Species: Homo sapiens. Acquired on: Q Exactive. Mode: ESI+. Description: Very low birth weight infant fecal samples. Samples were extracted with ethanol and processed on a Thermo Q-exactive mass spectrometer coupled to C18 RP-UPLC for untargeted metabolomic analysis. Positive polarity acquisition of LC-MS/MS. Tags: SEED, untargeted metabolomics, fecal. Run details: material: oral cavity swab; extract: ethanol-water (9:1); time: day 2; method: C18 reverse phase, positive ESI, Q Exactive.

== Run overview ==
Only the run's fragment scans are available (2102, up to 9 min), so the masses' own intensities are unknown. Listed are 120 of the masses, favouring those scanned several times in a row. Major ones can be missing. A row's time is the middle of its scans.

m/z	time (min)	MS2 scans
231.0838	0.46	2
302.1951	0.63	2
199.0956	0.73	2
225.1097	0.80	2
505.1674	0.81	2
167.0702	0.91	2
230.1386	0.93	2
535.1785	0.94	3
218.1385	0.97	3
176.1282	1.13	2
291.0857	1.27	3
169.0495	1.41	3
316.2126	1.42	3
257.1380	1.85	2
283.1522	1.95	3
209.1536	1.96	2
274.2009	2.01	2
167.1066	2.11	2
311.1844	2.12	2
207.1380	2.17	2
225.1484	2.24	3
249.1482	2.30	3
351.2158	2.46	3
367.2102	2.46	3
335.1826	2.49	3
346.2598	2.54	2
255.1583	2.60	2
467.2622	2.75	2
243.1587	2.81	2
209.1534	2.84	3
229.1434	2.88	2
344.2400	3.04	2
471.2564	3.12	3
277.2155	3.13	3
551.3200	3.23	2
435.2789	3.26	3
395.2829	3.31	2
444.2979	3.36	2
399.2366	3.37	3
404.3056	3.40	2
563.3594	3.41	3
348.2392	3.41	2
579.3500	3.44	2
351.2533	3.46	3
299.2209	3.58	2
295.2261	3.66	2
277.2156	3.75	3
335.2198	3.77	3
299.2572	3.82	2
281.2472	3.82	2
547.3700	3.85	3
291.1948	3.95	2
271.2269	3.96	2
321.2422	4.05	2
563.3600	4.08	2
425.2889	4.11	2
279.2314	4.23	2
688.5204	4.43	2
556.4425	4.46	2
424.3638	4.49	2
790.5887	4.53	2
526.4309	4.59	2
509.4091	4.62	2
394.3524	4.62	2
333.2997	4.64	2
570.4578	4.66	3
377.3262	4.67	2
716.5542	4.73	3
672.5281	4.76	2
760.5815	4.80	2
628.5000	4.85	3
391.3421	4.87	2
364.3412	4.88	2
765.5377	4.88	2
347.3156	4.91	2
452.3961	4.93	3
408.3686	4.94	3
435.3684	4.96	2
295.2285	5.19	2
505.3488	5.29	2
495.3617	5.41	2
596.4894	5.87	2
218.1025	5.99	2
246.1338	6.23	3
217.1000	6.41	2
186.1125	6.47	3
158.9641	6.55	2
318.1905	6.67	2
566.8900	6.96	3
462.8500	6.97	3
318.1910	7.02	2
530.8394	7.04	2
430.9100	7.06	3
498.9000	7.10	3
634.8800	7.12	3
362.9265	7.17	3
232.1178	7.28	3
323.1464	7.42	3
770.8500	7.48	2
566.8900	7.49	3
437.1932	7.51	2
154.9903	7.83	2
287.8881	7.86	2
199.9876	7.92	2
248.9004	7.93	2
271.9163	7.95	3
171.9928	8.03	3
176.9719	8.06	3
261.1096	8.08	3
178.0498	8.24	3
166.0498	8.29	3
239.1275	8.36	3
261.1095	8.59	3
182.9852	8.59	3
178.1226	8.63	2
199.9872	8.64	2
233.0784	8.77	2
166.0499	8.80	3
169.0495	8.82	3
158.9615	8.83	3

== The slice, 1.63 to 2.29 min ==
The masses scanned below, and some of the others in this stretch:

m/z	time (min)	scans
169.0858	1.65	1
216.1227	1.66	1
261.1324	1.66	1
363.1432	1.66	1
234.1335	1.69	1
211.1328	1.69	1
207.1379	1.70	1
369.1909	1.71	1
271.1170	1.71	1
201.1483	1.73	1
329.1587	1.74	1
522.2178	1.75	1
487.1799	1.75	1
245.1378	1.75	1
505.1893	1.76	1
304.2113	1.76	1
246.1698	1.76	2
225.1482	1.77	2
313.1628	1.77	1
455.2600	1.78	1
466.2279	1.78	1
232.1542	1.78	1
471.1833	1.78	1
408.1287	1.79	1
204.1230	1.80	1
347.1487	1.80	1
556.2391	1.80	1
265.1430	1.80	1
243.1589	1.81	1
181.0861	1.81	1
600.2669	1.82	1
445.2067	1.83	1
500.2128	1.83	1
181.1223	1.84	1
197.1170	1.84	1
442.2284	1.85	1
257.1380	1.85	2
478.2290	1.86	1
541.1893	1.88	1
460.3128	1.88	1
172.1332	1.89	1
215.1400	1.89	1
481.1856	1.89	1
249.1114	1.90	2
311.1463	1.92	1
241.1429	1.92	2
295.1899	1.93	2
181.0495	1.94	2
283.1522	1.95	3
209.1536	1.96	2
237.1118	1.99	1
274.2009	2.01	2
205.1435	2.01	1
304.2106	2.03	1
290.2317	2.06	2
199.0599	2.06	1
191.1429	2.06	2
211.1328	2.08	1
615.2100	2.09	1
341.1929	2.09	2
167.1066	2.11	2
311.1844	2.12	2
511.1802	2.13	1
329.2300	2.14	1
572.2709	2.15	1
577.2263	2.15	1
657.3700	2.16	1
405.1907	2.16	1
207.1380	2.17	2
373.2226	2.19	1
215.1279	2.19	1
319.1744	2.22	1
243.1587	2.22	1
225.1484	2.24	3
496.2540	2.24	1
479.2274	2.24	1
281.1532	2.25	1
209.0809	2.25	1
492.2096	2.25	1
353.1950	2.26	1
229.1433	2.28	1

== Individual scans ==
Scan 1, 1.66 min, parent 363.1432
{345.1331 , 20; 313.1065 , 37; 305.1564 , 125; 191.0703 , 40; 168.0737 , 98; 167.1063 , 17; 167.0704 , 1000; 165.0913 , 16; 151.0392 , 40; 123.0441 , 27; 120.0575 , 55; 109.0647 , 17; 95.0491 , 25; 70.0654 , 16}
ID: C19H23O7+; most likely C19H22O7 as [M+H]+. No structure assigned. (p = 0.94).
Peaks: 167.0704 C9H11O3+; 191.0703 C11H11O3+

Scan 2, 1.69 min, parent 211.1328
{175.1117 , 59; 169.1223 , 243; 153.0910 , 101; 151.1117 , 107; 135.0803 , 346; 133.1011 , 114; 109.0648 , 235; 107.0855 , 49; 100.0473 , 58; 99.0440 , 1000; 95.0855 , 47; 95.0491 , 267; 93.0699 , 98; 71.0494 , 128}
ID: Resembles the [M+H-H2O]+ spectrum of 4-[(1S,2R,4S)-1,2,4-trihydroxy-2,6,6-trimethylcyclohexyl]but-3-en-2-one (CC(=O)C=CC1(O)C(C)(C)CC(O)CC1(C)O, m/z 225.1485); the precursor differs by -CH2. Ion formula C12H19O3+. Treat the relationship as a lead only.
Peaks: 71.0494 C4H7O+; 93.0699 C7H9+; 95.0491 C6H7O+; 95.0855 C7H11+; 99.0440 C5H7O2+; 107.0855 C8H11+; 109.0648 C7H9O+; 151.1117 C10H15O+ loss of C2H4O2; 153.0910 C9H13O2+ loss of C3H6O; 169.1223 C10H17O2+ loss of C2H2O

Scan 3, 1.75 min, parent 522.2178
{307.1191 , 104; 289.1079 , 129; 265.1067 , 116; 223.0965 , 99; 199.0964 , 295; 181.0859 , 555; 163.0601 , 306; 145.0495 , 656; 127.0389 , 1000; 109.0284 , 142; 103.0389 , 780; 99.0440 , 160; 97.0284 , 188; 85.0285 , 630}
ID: C22H36NO13+; most likely C22H32O13 as [M+NH4]+. No structure assigned. (p = 0.99).
Peaks: 85.0285 C4H5O2+; 97.0284 C5H5O2+; 99.0440 C5H7O2+; 103.0389 C4H7O3+; 109.0284 C6H5O2+; 127.0389 C6H7O3+; 145.0495 C6H9O4+; 163.0601 C6H11O5+; 181.0859 C10H13O3+; 199.0964 C10H15O4+; 223.0965 C12H15O4+; 265.1067 C14H17O5+

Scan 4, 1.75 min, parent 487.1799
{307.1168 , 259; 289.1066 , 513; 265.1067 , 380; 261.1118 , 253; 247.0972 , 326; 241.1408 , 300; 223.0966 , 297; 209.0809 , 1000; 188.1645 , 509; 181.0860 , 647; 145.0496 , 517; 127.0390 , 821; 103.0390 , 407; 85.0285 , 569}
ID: Comes out with scan 3, and the two masses fit one molecule, C22H32O13, as [M+NH4]+ there and [M+H-H2O]+ here. So this ion is probably C22H31O12+.
Peaks: 85.0285 C4H5O2+; 103.0390 C4H7O3+; 127.0390 C6H7O3+; 145.0496 C6H9O4+; 181.0860 C10H13O3+; 209.0809 C11H13O4+; 223.0966 C12H15O4+; 247.0972 C14H15O4+; 261.1118 C15H17O4+; 265.1067 C14H17O5+; 289.1066 C16H17O5+; 307.1168 C16H19O6+

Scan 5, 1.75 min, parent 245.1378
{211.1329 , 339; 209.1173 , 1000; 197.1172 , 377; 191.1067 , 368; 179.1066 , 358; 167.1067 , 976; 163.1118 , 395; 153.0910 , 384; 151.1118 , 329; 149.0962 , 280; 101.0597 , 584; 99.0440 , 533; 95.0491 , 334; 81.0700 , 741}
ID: Composition C12H21O5+; not identified further. (p = 1.00).
Peaks: 81.0700 C6H9+; 95.0491 C6H7O+; 99.0440 C5H7O2+; 101.0597 C5H9O2+; 149.0962 C10H13O+; 151.1118 C10H15O+ loss of C2H6O4; 153.0910 C9H13O2+ loss of C3H8O3; 163.1118 C11H15O+; 167.1067 C10H15O2+ loss of C2H6O3; 179.1066 C11H15O2+; 191.1067 C12H15O2+ loss of 3 H2O; 197.1172 C11H17O3+ loss of CH4O2; 209.1173 C12H17O3+ loss of 2 H2O

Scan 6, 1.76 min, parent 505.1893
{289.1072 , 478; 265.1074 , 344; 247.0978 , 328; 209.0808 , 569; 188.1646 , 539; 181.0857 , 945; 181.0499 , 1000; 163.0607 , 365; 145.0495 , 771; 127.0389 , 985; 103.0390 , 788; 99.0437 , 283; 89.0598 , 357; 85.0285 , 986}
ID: Appears at about the same time as scan 3, and the two masses fit one molecule, C22H32O13, as [M+NH4]+ there and [M+H]+ here. Without that clue: Precursor loses C12H20O10 to 181.0857. By mass alone: 103.0390 C4H7O3+, 89.0598 C4H9O2+, 85.0285 C4H5O2+.

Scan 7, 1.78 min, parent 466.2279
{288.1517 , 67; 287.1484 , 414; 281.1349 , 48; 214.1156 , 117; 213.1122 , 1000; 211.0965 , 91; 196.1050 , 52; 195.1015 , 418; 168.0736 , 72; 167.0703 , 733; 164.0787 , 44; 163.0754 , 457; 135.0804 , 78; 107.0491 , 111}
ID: C20H36NO11+; most likely C20H32O11 as [M+NH4]+. No structure assigned. (p = 1.00).
Ranked candidates for C20H32O11 [M+NH4]+: COc1cc(CCCO)cc(OC)c1OC(CO)COC1OC(CO)C(O)C(O)C1O (in silico), p=14%; COc1cc(OC(CO)COC2OC(CO)C(O)C(O)C2O)c(OC)cc1CCCO, p=6%; something else, p=80%
Peaks: 107.0491 C7H7O+; 163.0754 C10H11O2+; 167.0703 C9H11O3+; 195.1015 C11H15O3+; 211.0965 C11H15O4+; 213.1122 C11H17O4+; 287.1484 C14H23O6+

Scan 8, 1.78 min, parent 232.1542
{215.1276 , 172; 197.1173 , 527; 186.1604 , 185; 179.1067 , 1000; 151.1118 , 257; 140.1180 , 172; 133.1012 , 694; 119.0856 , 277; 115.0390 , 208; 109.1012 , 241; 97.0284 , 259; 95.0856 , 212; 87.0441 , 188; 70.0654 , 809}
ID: Composition C11H22NO4+; not identified further. (p = 1.00).
Peaks: 87.0441 C4H7O2+; 95.0856 C7H11+; 97.0284 C5H5O2+; 109.1012 C8H13+; 115.0390 C5H7O3+; 119.0856 C9H11+; 151.1118 C10H15O+; 179.1067 C11H15O2+ loss of 2 H2O + NH3; 197.1173 C11H17O3+ loss of H2O + NH3; 215.1276 C11H19O4+ loss of NH3

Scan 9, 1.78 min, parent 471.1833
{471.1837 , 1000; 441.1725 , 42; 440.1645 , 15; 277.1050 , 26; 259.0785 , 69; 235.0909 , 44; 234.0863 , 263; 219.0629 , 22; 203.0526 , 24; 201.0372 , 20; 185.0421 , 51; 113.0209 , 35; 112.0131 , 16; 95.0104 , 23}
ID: Comes out with scan 7, and the two masses fit one molecule, C20H32O11, as [M+NH4]+ there and [M+Na]+ here. So this ion is probably C20H32NaO11+.
Ranked candidates for C20H32O11 [M+Na]+: COc1cc(CCCO)cc(OC)c1OC(CO)COC1OC(CO)C(O)C(O)C1O (in silico), p=19%; COc1cc(OC(CO)COC2OC(CO)C(O)C(O)C2O)c(OC)cc1CCCO, p=13%; something else, p=68%
Peaks: 95.0104 C3H4NaO2+; 113.0209 C3H6NaO3+; 185.0421 C6H10NaO5+; 201.0372 C6H10NaO6+; 203.0526 C6H12NaO6+; 219.0629 C10H12NaO4+; 234.0863 C11H15NaO4+•; 259.0785 C9H16NaO7+; 277.1050 C13H18NaO5+; 441.1725 C19H30NaO10+ loss of CH2O; 471.1837 precursor

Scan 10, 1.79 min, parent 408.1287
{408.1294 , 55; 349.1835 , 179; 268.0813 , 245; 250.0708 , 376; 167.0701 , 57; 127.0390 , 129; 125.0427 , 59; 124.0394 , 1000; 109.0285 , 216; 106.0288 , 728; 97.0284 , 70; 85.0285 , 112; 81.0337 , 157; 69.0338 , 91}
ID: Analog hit: Poliothrysoside | O=C(OCC1OC(Oc2ccc(O)cc2CO)C(O)C(O)C1O)c1ccccc1 | [M+H]+ | delta +0.9952 | +N -CH. Formula C19H21NO9, [M+H]+. The formula is firmer than the structure.
Peaks: 81.0337 C5H5O+; 85.0285 C4H5O2+; 97.0284 C5H5O2+; 106.0288 C6H4NO+; 109.0285 C6H5O2+; 124.0394 C6H6NO2+; 127.0390 C6H7O3+; 250.0708 C12H12NO5+; 268.0813 C12H14NO6+; 408.1294 precursor

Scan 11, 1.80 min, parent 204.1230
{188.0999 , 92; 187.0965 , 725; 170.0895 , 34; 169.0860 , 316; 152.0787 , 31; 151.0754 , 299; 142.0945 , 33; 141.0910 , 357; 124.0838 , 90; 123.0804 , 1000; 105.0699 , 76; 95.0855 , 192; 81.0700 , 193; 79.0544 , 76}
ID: Composition C9H18NO4+; not identified further. (p = 1.00).
Peaks: 79.0544 C6H7+; 81.0700 C6H9+; 95.0855 C7H11+; 105.0699 C8H9+; 141.0910 C8H13O2+ loss of CH5NO2; 151.0754 C9H11O2+ loss of 2 H2O + NH3; 169.0860 C9H13O3+ loss of H2O + NH3; 187.0965 C9H15O4+ loss of NH3

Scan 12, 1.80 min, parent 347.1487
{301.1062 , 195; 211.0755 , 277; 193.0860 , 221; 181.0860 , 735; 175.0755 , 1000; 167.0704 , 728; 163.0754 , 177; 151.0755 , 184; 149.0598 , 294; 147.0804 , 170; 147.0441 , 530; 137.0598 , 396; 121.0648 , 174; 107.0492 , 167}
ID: Composition C19H23O6+; not identified further. (p = 0.99).
Peaks: 107.0492 C7H7O+; 121.0648 C8H9O+; 137.0598 C8H9O2+; 147.0441 C9H7O2+; 147.0804 C10H11O+; 149.0598 C9H9O2+; 151.0755 C9H11O2+; 163.0754 C10H11O2+; 167.0704 C9H11O3+; 175.0755 C11H11O2+; 181.0860 C10H13O3+; 193.0860 C11H13O3+; 211.0755 C14H11O2+; 301.1062 C17H17O5+ loss of C2H6O

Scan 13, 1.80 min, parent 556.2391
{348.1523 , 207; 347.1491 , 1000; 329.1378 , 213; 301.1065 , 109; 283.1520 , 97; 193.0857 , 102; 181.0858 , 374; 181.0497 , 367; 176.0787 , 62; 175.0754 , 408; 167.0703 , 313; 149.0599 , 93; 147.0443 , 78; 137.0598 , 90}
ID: C26H38NO12+; most likely C26H34O12 as [M+NH4]+. No structure assigned. (p = 1.00).
Peaks: 137.0598 C8H9O2+; 147.0443 C9H7O2+; 149.0599 C9H9O2+; 167.0703 C9H11O3+; 175.0754 C11H11O2+; 181.0497 C9H9O4+; 181.0858 C10H13O3+; 193.0857 C11H13O3+; 301.1065 C17H17O5+; 329.1378 C19H21O5+; 347.1491 C19H23O6+

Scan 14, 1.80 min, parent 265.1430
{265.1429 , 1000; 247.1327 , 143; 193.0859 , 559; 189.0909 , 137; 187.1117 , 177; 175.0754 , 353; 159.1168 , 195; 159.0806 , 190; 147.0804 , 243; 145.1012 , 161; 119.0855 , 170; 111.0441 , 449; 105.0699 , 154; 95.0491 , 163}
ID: Composition C15H21O4+; not identified further. (p = 1.00).
Peaks: 95.0491 C6H7O+; 105.0699 C8H9+; 111.0441 C6H7O2+; 119.0855 C9H11+; 145.1012 C11H13+; 147.0804 C10H11O+; 159.0806 C11H11O+; 159.1168 C12H15+; 175.0754 C11H11O2+ loss of C4H10O2; 187.1117 C13H15O+ loss of C2H6O3; 189.0909 C12H13O2+ loss of C3H8O2; 193.0859 C11H13O3+ loss of C4H8O; 247.1327 C15H19O3+ loss of H2O; 265.1429 precursor

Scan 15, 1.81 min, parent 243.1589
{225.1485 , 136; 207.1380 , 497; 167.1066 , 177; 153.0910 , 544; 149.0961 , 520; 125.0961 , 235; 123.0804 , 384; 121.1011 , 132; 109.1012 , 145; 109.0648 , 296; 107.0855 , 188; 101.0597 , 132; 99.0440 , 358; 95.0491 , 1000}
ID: C13H23O4+; most likely C13H22O4 as [M+H]+. No structure assigned. (p = 0.94).
Peaks: 95.0491 C6H7O+; 99.0440 C5H7O2+; 101.0597 C5H9O2+; 107.0855 C8H11+; 109.0648 C7H9O+; 109.1012 C8H13+; 149.0961 C10H13O+; 153.0910 C9H13O2+ loss of C4H10O2; 167.1066 C10H15O2+ loss of C3H8O2; 207.1380 C13H19O2+ loss of 2 H2O; 225.1485 C13H21O3+ loss of H2O

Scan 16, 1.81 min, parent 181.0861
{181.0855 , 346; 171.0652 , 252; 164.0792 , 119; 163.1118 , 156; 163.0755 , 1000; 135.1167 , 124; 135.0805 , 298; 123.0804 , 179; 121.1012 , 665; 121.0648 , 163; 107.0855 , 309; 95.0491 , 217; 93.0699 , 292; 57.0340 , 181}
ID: Composition C10H13O3+; not identified further. (p = 1.00).
Peaks: 57.0340 C3H5O+; 93.0699 C7H9+ loss of C3H4O3; 95.0491 C6H7O+ loss of C4H6O2; 107.0855 C8H11+ loss of C2H2O3; 121.0648 C8H9O+ loss of C2H4O2; 163.0755 C10H11O2+ loss of H2O; 181.0855 precursor

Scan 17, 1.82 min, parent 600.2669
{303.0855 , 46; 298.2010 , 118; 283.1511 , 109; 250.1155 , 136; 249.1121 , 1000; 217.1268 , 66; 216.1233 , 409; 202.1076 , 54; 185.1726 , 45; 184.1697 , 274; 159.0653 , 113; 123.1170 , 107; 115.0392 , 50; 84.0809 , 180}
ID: Composition C28H42NO13+; not identified further. (p = 1.00).
Peaks: 115.0392 C5H7O3+; 123.1170 C9H15+; 159.0653 C7H11O4+; 184.1697 C11H22NO+; 202.1076 C9H16NO4+; 216.1233 C10H18NO4+; 249.1121 C14H17O4+; 298.2010 C16H28NO4+; 303.0855 C16H15O6+

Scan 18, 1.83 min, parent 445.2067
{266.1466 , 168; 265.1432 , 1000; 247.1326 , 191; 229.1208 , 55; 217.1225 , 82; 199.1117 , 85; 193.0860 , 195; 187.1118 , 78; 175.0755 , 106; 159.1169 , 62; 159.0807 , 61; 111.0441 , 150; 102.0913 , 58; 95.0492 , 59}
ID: Level 2: C21H32O10 | [M+H]+ | CC(C=CC1(O)C2(C)COC1(C)CC(OC1OC(CO)C(O)C(O)C1O)C2)=CC(=O)O No standard was run, so an isomer is possible.
Peaks: 95.0492 C6H7O+; 111.0441 C6H7O2+; 159.0807 C11H11O+; 159.1169 C12H15+; 175.0755 C11H11O2+; 187.1118 C13H15O+; 193.0860 C11H13O3+; 199.1117 C14H15O+; 217.1225 C14H17O2+; 229.1208 C15H17O2+; 247.1326 C15H19O3+; 265.1432 C15H21O4+

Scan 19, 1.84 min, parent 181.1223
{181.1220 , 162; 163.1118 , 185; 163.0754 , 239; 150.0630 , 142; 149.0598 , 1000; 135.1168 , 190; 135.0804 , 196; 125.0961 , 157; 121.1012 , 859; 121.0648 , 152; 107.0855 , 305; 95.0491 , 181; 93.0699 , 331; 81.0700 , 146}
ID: Composition C11H17O2+; not identified further. (p = 1.00).
Peaks: 81.0700 C6H9+; 93.0699 C7H9+ loss of C4H8O2; 95.0491 C6H7O+ loss of C5H10O; 107.0855 C8H11+ loss of C3H6O2; 121.0648 C8H9O+ loss of C3H8O; 135.1168 C10H15+ loss of CH2O2; 163.1118 C11H15O+ loss of H2O; 181.1220 precursor

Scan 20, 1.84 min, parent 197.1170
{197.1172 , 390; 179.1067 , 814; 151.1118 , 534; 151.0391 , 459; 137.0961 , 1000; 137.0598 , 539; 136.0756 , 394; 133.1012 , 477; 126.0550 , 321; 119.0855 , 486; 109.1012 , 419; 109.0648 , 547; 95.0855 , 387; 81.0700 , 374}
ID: Composition C11H17O3+; not identified further. (p = 0.99).
Peaks: 81.0700 C6H9+; 95.0855 C7H11+; 109.0648 C7H9O+ loss of C4H8O2; 109.1012 C8H13+ loss of C3H4O3; 119.0855 C9H11+ loss of C2H6O3; 137.0598 C8H9O2+ loss of C3H8O; 137.0961 C9H13O+ loss of C2H4O2; 151.1118 C10H15O+ loss of CH2O2; 179.1067 C11H15O2+ loss of H2O; 197.1172 precursor

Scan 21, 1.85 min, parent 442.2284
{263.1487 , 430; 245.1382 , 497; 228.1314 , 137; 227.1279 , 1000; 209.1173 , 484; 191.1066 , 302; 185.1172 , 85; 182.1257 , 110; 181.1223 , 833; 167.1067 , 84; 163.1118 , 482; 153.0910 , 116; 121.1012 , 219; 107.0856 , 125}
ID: C18H36NO11+; most likely C18H32O11 as [M+NH4]+. No structure assigned. (p = 0.99).
Peaks: 107.0856 C8H11+; 153.0910 C9H13O2+; 163.1118 C11H15O+; 167.1067 C10H15O2+; 181.1223 C11H17O2+; 185.1172 C10H17O3+; 191.1066 C12H15O2+; 209.1173 C12H17O3+; 227.1279 C12H19O4+; 245.1382 C12H21O5+; 263.1487 C12H23O6+

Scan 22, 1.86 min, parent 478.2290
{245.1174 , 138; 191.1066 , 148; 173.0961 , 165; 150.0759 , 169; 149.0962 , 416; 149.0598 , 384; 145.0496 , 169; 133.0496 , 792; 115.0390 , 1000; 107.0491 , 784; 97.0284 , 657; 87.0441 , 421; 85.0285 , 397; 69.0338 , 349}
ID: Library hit: CC(CCc1ccc(O)cc1)OC1OC(COC2OCC(O)(CO)C2O)C(O)C(O)C1O; C21H32O11; [M+NH4]+. Stereochemistry is not determined.
Peaks: 69.0338 C4H5O+; 85.0285 C4H5O2+; 87.0441 C4H7O2+; 97.0284 C5H5O2+; 107.0491 C7H7O+; 115.0390 C5H7O3+; 133.0496 C5H9O4+; 145.0496 C6H9O4+; 149.0598 C9H9O2+; 149.0962 C10H13O+; 150.0759 C5H12NO4+; 173.0961 C12H13O+; 191.1066 C12H15O2+; 245.1174 C15H17O3+

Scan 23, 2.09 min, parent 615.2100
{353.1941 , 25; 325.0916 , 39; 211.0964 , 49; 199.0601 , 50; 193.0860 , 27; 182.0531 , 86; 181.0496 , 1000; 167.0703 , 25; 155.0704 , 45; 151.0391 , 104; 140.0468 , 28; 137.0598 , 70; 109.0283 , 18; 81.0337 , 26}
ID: Composition C31H35O13+; not identified further. (p = 0.95).
Peaks: 137.0598 C8H9O2+; 151.0391 C8H7O3+; 155.0704 C8H11O3+; 181.0496 C9H9O4+; 199.0601 C9H11O5+; 211.0964 C11H15O4+

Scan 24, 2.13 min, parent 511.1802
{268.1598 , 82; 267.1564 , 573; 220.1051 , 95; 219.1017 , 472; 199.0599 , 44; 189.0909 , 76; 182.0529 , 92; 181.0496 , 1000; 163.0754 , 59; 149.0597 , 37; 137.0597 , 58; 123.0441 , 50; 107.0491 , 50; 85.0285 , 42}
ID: Composition C24H31O12+; not identified further. (p = 0.96). Likely class: Tannins.
Peaks: 85.0285 C4H5O2+; 107.0491 C7H7O+; 123.0441 C7H7O2+; 137.0597 C8H9O2+; 163.0754 C10H11O2+; 181.0496 C9H9O4+; 189.0909 C12H13O2+; 199.0599 C9H11O5+; 219.1017 C13H15O3+

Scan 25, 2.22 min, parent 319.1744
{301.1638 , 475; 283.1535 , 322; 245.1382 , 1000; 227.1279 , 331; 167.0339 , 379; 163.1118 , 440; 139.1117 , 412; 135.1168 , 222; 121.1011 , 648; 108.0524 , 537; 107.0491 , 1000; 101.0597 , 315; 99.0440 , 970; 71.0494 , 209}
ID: C15H27O7+; most likely C15H26O7 as [M+H]+. No structure assigned. (p = 0.87).
Peaks: 71.0494 C4H7O+; 99.0440 C5H7O2+; 101.0597 C5H9O2+; 107.0491 C7H7O+; 135.1168 C10H15+; 139.1117 C9H15O+; 163.1118 C11H15O+; 167.0339 C8H7O4+; 227.1279 C12H19O4+ loss of C3H8O3; 245.1382 C12H21O5+ loss of C3H6O2; 283.1535 C15H23O5+ loss of 2 H2O; 301.1638 C15H25O6+ loss of H2O

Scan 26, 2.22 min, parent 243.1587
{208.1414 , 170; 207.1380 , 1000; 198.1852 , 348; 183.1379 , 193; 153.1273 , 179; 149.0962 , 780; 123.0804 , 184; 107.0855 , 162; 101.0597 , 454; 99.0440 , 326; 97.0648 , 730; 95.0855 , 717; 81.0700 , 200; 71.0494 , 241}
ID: C13H23O4+; most likely C13H22O4 as [M+H]+. No structure assigned. (p = 0.89).
Peaks: 71.0494 C4H7O+; 81.0700 C6H9+; 95.0855 C7H11+; 97.0648 C6H9O+; 99.0440 C5H7O2+; 101.0597 C5H9O2+; 107.0855 C8H11+; 149.0962 C10H13O+; 153.1273 C10H17O+ loss of C3H6O3; 183.1379 C11H19O2+ loss of C2H4O2; 207.1380 C13H19O2+ loss of 2 H2O

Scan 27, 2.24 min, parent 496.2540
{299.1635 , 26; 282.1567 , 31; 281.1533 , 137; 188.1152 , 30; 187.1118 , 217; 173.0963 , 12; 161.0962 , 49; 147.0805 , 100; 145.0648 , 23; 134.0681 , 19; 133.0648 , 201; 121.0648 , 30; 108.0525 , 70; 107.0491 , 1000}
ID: [M+NH4]+ of C25H34O9; a weak lead is OCC1OC(OC(CCc2ccc(O)cc2)CC(O)CCc2ccc(O)cc2)C(O)C(O)C1O or something close to it. (p = 0.52).
Peaks: 107.0491 C7H7O+; 133.0648 C9H9O+; 147.0805 C10H11O+; 161.0962 C11H13O+; 187.1118 C13H15O+

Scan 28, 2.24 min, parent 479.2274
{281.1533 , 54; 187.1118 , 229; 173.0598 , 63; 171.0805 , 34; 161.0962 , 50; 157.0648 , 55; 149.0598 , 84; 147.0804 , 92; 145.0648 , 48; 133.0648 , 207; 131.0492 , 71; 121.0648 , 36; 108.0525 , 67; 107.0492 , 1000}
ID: Appears at about the same time as scan 27, and the two masses fit one molecule, C25H34O9, as [M+NH4]+ there and [M+H]+ here. [M+H]+ of C25H34O9; a weak lead is OCC1OC(OC(CCc2ccc(O)cc2)CC(O)CCc2ccc(O)cc2)C(O)C(O)C1O or something close to it. (p = 0.60).
Peaks: 107.0492 C7H7O+; 131.0492 C9H7O+; 133.0648 C9H9O+; 145.0648 C10H9O+; 147.0804 C10H11O+; 149.0598 C9H9O2+; 157.0648 C11H9O+; 161.0962 C11H13O+; 173.0598 C11H9O2+; 187.1118 C13H15O+; 281.1533 C19H21O2+

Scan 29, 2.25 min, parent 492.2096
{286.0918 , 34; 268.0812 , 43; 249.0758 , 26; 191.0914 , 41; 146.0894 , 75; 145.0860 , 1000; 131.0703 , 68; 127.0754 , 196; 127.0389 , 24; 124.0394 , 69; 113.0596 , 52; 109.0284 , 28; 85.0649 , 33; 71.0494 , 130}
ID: C21H34NO12+; most likely C21H30O12 as [M+NH4]+. No structure assigned. This scan alone may not settle the call. (p = 0.83).
Peaks: 71.0494 C4H7O+; 113.0596 C6H9O2+; 127.0754 C7H11O2+; 131.0703 C6H11O3+; 145.0860 C7H13O3+; 191.0914 C8H15O5+; 268.0812 C12H14NO6+

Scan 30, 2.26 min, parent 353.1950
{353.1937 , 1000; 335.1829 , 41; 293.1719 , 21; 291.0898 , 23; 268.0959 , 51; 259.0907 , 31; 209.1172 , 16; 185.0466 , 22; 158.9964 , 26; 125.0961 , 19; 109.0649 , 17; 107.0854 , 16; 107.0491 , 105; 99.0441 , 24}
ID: C17H30NaO6+; most likely C17H30O6 as [M+Na]+. No structure assigned. This scan alone may not settle the call. (p = 0.79).
Peaks: 99.0441 C5H7O2+; 107.0491 C7H7O+; 107.0854 C8H11+; 109.0649 C7H9O+; 209.1172 C12H17O3+; 293.1719 C15H26NaO4+ loss of C2H4O2; 335.1829 C17H28NaO5+ loss of H2O; 353.1937 precursor

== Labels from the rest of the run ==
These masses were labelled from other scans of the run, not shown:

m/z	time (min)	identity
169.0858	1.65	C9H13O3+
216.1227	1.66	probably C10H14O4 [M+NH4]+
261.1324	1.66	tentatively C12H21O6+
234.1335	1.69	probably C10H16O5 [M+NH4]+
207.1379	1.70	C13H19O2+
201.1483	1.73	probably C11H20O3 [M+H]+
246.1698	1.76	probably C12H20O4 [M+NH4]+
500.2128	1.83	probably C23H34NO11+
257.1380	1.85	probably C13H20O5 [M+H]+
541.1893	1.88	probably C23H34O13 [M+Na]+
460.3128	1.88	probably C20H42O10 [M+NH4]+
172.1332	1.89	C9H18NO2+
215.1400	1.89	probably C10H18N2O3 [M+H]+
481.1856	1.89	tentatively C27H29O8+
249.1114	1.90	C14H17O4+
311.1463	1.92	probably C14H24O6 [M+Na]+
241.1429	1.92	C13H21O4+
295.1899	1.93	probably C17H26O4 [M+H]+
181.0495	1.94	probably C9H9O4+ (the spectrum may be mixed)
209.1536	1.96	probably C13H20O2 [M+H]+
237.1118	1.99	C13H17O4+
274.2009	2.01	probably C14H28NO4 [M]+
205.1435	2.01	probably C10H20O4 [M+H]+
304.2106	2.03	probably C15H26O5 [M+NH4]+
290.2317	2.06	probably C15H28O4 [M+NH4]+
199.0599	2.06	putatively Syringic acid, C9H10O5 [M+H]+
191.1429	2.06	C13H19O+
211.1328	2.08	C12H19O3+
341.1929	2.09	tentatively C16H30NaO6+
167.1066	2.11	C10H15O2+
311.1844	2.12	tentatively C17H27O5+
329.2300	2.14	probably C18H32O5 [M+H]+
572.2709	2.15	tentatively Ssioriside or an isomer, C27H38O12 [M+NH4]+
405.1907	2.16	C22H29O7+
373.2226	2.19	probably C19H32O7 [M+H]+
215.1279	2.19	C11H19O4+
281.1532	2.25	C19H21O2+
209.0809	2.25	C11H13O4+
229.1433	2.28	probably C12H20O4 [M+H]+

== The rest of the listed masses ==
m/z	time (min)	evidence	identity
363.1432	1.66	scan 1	probably C19H22O7 [M+H]+
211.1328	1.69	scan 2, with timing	probably [M+H-H2O]+ of the molecule that gives 246.1698 (C12H20O4)
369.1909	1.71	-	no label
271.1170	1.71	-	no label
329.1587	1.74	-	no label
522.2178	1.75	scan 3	probably C22H32O13 [M+NH4]+
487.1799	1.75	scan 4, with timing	probably [M+H-H2O]+ of the molecule that gives 522.2178 (C22H32O13)
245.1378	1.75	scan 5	C12H21O5+
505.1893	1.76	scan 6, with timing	probably [M+H]+ of the molecule that gives 522.2178 (C22H32O13)
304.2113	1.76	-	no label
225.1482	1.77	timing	probably [M+H-H2O]+ of the molecule that gives 243.1589 (C13H22O4)
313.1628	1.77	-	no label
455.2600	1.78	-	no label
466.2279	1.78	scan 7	probably C20H32O11 [M+NH4]+
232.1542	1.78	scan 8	C11H22NO4+
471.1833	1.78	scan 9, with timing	probably [M+Na]+ of the molecule that gives 466.2279 (C20H32O11)
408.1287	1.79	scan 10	probably C19H21NO9 [M+H]+
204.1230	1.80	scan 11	C9H18NO4+
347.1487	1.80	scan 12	C19H23O6+
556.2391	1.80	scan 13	probably C26H34O12 [M+NH4]+
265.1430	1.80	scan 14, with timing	C15H21O4+, though it may just be [M+Na]+ of the molecule that gives 243.1589 (C13H22O4)
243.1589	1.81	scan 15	probably C13H22O4 [M+H]+
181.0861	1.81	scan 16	C10H13O3+
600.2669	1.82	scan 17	C28H42NO13+
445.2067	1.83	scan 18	putatively CC(C=CC1(O)C2(C)COC1(C)CC(OC1OC(CO)C(O)C(O)C1O)C2)=CC(=O)O or an isomer, C21H32O10 [M+H]+
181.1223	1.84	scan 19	C11H17O2+
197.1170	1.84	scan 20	C11H17O3+
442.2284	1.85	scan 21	probably C18H32O11 [M+NH4]+
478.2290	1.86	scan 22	putatively CC(CCc1ccc(O)cc1)OC1OC(COC2OCC(O)(CO)C2O)C(O)C(O)C1O or an isomer, C21H32O11 [M+NH4]+
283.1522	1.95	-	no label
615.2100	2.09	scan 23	C31H35O13+
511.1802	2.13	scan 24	C24H31O12+
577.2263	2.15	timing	probably [M+Na]+ of the molecule that gives 572.2709 (tentatively Ssioriside or an isomer)
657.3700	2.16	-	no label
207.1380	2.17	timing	probably [M+H-2H2O]+ of the molecule that gives 243.1587 (C13H22O4)
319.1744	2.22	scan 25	probably C15H26O7 [M+H]+
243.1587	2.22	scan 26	probably C13H22O4 [M+H]+
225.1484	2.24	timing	probably [M+H-H2O]+ of the molecule that gives 243.1587 (C13H22O4)
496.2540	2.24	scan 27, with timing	probably [M+NH4]+ of the molecule that gives 479.2274 (C25H34O9)
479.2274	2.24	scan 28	tentatively OCC1OC(OC(CCc2ccc(O)cc2)CC(O)CCc2ccc(O)cc2)C(O)C(O)C1O or an isomer, C25H34O9 [M+H]+
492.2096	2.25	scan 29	probably C21H30O12 [M+NH4]+
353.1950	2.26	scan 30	probably C17H30O6 [M+Na]+

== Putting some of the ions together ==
- At 1.75 min, 3 masses probably come from one molecule, C22H32O13: 522.2178 [M+NH4]+, 505.1893 [M+H]+ and 487.1799 [M+H-H2O]+.
- At 1.76 min, 2 masses probably come from one molecule, C12H20O4: 246.1698 [M+NH4]+ and 211.1328 [M+H-H2O]+.
- At 1.78 min, 2 masses probably come from one molecule, C20H32O11: 466.2279 [M+NH4]+ and 471.1833 [M+Na]+.
- At 1.81 min, 2 masses probably come from one molecule, C13H22O4: 243.1589 [M+H]+ and 225.1482 [M+H-H2O]+.
- At 2.15 min, 2 masses probably come from one molecule, tentatively Ssioriside or an isomer (C27H38O12): 572.2709 [M+NH4]+ and 577.2263 [M+Na]+.
- At 2.22 min, 3 masses probably come from one molecule, C13H22O4: 243.1587 [M+H]+, 225.1484 [M+H-H2O]+ and 207.1380 [M+H-2H2O]+.
- At 2.24 min, 2 masses probably come from one molecule, tentatively OCC1OC(OC(CCc2ccc(O)cc2)CC(O)CCc2ccc(O)cc2)C(O)C(O)C1O or an isomer (C25H34O9): 479.2274 [M+H]+ and 496.2540 [M+NH4]+.